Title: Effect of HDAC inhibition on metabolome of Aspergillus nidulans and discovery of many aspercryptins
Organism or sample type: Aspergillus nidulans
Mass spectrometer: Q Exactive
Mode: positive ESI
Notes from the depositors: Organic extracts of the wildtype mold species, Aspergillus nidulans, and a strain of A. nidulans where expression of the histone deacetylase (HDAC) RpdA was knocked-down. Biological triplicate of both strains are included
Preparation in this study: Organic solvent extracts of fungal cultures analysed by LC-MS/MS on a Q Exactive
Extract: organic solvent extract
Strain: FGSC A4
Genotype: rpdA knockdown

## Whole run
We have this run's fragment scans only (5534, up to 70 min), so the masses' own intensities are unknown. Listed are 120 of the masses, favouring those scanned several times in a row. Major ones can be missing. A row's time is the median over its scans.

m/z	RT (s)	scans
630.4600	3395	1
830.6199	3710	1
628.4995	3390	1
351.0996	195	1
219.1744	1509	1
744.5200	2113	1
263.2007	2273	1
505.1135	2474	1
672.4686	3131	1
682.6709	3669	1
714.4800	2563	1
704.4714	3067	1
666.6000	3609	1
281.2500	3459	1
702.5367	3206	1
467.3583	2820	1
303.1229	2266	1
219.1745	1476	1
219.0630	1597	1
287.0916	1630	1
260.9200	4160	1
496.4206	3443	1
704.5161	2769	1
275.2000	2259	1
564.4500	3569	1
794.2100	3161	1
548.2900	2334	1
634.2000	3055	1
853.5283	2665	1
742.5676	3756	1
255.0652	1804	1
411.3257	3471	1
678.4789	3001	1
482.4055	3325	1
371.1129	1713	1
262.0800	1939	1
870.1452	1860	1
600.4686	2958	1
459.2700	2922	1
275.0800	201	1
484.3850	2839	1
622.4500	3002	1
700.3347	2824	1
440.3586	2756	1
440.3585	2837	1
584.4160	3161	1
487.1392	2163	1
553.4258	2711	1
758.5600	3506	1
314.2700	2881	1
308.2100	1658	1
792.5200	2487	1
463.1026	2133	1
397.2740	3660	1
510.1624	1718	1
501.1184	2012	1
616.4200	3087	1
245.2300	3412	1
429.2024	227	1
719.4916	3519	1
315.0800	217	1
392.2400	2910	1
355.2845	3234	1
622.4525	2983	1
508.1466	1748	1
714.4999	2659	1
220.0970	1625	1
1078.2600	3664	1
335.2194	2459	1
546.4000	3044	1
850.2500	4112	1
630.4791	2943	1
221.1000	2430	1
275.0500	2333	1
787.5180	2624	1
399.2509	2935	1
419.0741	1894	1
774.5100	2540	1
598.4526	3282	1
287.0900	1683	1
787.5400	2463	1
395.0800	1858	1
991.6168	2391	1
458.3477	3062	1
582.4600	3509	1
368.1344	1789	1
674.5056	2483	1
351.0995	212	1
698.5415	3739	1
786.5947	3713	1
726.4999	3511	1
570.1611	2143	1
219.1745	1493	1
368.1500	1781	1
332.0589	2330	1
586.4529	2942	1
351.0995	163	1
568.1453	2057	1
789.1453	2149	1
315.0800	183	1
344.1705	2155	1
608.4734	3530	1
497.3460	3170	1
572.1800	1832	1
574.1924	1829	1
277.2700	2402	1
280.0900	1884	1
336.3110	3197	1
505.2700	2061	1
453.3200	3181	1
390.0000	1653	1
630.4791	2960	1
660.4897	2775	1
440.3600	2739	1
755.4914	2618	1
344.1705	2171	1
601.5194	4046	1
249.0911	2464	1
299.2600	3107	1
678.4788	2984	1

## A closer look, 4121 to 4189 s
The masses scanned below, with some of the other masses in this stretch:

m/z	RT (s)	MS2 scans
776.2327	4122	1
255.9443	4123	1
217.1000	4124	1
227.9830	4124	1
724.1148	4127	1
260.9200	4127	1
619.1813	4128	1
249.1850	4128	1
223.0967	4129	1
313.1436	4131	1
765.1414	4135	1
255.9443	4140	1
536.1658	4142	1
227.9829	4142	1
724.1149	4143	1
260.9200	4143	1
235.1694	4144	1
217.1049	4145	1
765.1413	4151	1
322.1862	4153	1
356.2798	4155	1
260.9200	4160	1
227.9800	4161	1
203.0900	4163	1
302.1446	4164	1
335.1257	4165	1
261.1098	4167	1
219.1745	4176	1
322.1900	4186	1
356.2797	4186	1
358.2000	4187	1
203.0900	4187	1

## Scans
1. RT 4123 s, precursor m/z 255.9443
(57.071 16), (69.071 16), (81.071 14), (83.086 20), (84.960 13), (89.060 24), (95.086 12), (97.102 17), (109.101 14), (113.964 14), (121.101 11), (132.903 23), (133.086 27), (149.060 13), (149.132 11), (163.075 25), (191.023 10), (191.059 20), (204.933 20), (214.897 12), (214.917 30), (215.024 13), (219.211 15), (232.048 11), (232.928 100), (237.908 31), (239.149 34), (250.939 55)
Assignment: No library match. Formula: undetermined.

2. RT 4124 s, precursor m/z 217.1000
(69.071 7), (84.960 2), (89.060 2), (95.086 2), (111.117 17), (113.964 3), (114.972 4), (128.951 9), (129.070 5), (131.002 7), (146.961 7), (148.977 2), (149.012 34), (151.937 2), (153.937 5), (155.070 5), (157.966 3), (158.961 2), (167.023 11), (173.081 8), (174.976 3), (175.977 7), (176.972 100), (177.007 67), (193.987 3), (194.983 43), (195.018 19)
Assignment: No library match. Formula: undetermined. By mass alone: 111.117 C8H15+, 69.071 C5H9+.

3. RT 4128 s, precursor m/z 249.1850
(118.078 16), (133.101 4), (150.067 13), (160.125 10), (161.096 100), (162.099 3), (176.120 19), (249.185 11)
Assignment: Ion formula C16H25O2+; adduct and structure open. Confidence 0.98.
Assigned peaks: m/z 249.185 C16H25O2+ (precursor); m/z 176.120 C12H16O+•; m/z 161.096 C11H13O+ (loss of C5H12O); m/z 160.125 C12H16+•; m/z 150.067 C9H10O2+•; m/z 118.078 C9H10+•

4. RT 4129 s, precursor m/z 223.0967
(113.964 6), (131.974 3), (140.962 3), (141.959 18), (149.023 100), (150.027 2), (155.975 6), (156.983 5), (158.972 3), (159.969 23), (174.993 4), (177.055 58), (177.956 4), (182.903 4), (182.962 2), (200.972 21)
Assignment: Best structure, with high confidence: Diethyl phthalate, CCOC(=O)c1ccccc1C(=O)OCC (C12H14O4, [M+H]+). Confidence 0.93. Class: Benzene and substituted derivatives.
Assigned peaks: m/z 177.055 C10H9O3+ (loss of C2H6O); m/z 149.023 C8H5O3+ (loss of C4H10O)
Ranked candidates for C12H14O4 [M+H]+: Diethyl phthalate, CCOC(=O)c1ccccc1C(=O)OCC: 93%; none of these: 7%

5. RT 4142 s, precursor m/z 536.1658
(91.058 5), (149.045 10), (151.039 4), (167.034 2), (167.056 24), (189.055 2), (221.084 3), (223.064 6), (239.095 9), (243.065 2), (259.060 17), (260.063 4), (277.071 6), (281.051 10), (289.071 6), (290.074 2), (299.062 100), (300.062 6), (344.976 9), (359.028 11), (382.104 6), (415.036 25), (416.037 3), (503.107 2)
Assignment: Reads as siloxane background ion. Confidence 0.95.

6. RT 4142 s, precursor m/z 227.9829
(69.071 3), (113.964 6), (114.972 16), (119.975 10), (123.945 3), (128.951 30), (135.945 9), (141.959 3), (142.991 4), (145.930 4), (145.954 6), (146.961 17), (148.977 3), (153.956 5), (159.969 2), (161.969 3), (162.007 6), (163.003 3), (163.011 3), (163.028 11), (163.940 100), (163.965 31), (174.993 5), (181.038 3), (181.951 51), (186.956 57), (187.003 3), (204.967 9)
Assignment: Reads as inorganic or metal-containing ion. Confidence 0.80.

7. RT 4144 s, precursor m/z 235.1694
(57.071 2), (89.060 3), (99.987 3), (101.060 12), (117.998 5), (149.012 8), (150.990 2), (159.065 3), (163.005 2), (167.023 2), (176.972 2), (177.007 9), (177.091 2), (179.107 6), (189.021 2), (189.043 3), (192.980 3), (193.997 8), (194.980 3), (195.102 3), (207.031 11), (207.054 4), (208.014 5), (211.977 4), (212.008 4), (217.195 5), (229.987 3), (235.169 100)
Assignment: Best ion formula, uncertain: C15H23O2+. This spectrum alone may not be enough to confirm it.

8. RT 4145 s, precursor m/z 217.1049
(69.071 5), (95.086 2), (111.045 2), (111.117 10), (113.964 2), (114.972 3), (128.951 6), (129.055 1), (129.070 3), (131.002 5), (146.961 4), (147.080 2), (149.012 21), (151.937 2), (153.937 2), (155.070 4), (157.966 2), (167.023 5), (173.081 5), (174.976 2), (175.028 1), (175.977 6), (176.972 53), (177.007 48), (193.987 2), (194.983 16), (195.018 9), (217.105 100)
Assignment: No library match. Formula: undetermined. By mass alone: 129.070 C10H9+.

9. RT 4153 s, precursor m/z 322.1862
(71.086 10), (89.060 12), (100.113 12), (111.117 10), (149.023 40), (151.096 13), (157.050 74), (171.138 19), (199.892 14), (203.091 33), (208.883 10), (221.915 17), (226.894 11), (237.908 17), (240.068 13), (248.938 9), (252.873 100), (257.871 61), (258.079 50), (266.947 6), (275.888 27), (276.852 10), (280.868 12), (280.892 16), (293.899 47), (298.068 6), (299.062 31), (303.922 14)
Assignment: Best ion formula, uncertain: C14H28NO7+. This scan alone may not settle the call. Some main peaks are unassigned, so the spectrum may be mixed.

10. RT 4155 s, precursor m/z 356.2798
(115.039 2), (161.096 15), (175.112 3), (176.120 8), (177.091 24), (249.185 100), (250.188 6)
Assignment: Likely formula C20H34O4 ([M+NH4]+, ion C20H38NO4+). Some main peaks are unassigned, so the spectrum may be mixed.

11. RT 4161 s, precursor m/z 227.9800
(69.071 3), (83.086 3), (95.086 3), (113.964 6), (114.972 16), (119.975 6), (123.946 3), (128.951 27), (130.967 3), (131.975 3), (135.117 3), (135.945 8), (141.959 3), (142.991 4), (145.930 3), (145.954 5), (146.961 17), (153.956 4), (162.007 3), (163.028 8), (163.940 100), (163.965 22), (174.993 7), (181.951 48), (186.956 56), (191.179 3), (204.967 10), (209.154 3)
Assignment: Reads as inorganic or metal-containing ion. Confidence 0.80.

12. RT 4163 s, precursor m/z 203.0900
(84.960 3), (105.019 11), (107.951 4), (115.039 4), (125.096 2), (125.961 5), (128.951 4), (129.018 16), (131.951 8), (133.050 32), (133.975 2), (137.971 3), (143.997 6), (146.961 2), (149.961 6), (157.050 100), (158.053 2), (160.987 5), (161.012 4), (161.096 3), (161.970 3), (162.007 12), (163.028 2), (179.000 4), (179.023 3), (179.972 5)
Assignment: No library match. Formula: undetermined. Neutral losses: C2H6O to 157.050. By mass alone: 105.019 C3H5O4+.

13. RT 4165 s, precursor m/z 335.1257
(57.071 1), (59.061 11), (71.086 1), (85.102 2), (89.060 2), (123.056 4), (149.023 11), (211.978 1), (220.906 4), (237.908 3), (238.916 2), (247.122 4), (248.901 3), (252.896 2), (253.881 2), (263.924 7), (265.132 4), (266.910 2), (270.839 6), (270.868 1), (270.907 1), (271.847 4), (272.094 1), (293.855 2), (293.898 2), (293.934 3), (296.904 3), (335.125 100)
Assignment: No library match. Formula: undetermined. By mass alone: 123.056 C6H7N2O+, 89.060 C4H9O2+, 85.102 C6H13+, 71.086 C5H11+, 59.061 C2H7N2+. Possible markers: 89.060 (polyethylene glycol unit).

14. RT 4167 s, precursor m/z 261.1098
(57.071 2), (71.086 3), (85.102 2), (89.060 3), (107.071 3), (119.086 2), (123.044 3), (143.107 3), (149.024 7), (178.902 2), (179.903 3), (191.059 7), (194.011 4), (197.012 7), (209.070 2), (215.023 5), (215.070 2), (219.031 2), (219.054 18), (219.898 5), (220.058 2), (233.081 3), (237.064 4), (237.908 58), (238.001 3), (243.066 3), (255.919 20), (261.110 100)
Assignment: Ion formula C13H18NaO4+; adduct and structure open. Another ion of the same compound would help confirm this.

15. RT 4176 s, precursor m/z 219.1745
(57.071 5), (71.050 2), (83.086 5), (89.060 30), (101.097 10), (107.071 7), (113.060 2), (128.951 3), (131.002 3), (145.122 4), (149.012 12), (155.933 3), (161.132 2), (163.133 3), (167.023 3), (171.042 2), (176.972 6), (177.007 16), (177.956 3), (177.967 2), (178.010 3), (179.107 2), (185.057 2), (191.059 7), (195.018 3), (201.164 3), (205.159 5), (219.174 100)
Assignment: Best ion formula, uncertain: C15H23O+.

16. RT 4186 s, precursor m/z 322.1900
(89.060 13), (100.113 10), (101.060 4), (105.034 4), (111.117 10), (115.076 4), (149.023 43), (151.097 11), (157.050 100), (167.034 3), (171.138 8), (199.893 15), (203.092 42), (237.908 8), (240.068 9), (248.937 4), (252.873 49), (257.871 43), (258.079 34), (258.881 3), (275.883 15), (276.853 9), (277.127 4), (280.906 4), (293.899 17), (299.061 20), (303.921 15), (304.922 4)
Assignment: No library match. Formula: undetermined. By mass alone: 111.117 C8H15+, 100.113 C6H14N+, 89.060 C4H9O2+.

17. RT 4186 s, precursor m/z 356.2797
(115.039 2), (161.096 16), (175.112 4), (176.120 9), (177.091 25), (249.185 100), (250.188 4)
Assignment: Likely formula C20H34O4 ([M+NH4]+, ion C20H38NO4+). Some main peaks are unassigned, so the spectrum may be mixed.

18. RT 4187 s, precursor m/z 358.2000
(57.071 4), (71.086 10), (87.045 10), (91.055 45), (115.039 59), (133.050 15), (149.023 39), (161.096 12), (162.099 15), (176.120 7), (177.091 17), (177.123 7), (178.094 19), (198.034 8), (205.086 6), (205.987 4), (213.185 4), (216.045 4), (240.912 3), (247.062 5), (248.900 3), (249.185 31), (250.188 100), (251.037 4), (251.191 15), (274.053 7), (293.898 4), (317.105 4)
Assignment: Likely formula C21H24O4 ([M+NH4]+, ion C21H28NO4+). Confidence 0.84.
Assigned peaks: m/z 249.185 C16H25O2+; m/z 205.086 C12H13O3+; m/z 177.091 C11H13O2+; m/z 161.096 C11H13O+; m/z 149.023 C8H5O3+; m/z 133.050 C5H9O4+; m/z 115.039 C5H7O3+; m/z 91.055 C7H7+; m/z 87.045 C4H7O2+; m/z 71.086 C5H11+; m/z 57.071 C4H9+

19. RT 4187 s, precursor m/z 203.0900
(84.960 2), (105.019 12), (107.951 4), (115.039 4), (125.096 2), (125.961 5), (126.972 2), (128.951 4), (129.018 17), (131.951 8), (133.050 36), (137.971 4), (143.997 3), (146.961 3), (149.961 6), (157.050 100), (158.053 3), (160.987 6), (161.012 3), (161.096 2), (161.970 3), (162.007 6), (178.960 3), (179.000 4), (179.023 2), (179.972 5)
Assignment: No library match. Formula: undetermined. Neutral losses: C2H6O to 157.050. By mass alone: 105.019 C3H5O4+.

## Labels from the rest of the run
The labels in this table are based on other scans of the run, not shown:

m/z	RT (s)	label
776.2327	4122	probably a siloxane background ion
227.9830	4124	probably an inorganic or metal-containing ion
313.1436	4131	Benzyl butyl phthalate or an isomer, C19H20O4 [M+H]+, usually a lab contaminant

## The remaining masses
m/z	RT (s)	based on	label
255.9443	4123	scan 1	no label
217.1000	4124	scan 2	no label
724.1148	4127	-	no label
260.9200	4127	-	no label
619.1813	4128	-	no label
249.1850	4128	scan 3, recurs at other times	C16H25O2+ (perhaps background, or a peak's tail)
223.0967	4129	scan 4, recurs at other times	Diethyl phthalate, C12H14O4 [M+H]+, usually a lab contaminant (perhaps background, or a peak's tail)
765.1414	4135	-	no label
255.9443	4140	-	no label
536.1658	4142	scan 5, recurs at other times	probably a siloxane background ion (perhaps background, or a peak's tail)
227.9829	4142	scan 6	probably an inorganic or metal-containing ion
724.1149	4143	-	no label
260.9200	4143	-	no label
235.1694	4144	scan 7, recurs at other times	tentatively C15H23O2+ (perhaps background, or a peak's tail)
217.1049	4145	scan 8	no label
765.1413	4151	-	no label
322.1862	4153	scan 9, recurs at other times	tentatively C14H28NO7+ (the spectrum may be mixed) (perhaps background, or a peak's tail)
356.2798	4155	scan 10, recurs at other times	probably C20H34O4 [M+NH4]+ (the spectrum may be mixed) (perhaps background, or a peak's tail)
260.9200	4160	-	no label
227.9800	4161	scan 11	probably an inorganic or metal-containing ion
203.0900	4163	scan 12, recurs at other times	no label (perhaps background, or a peak's tail)
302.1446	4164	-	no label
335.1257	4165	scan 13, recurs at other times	no label (perhaps background, or a peak's tail)
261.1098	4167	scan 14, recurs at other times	probably C13H18NaO4+ (perhaps background, or a peak's tail)
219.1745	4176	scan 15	tentatively C15H23O+
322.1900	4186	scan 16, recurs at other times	no label (perhaps background, or a peak's tail)
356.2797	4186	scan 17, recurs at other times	probably C20H34O4 [M+NH4]+ (the spectrum may be mixed) (perhaps background, or a peak's tail)
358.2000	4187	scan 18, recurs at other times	probably C21H24O4 [M+NH4]+ (perhaps background, or a peak's tail)
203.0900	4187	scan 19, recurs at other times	no label (perhaps background, or a peak's tail)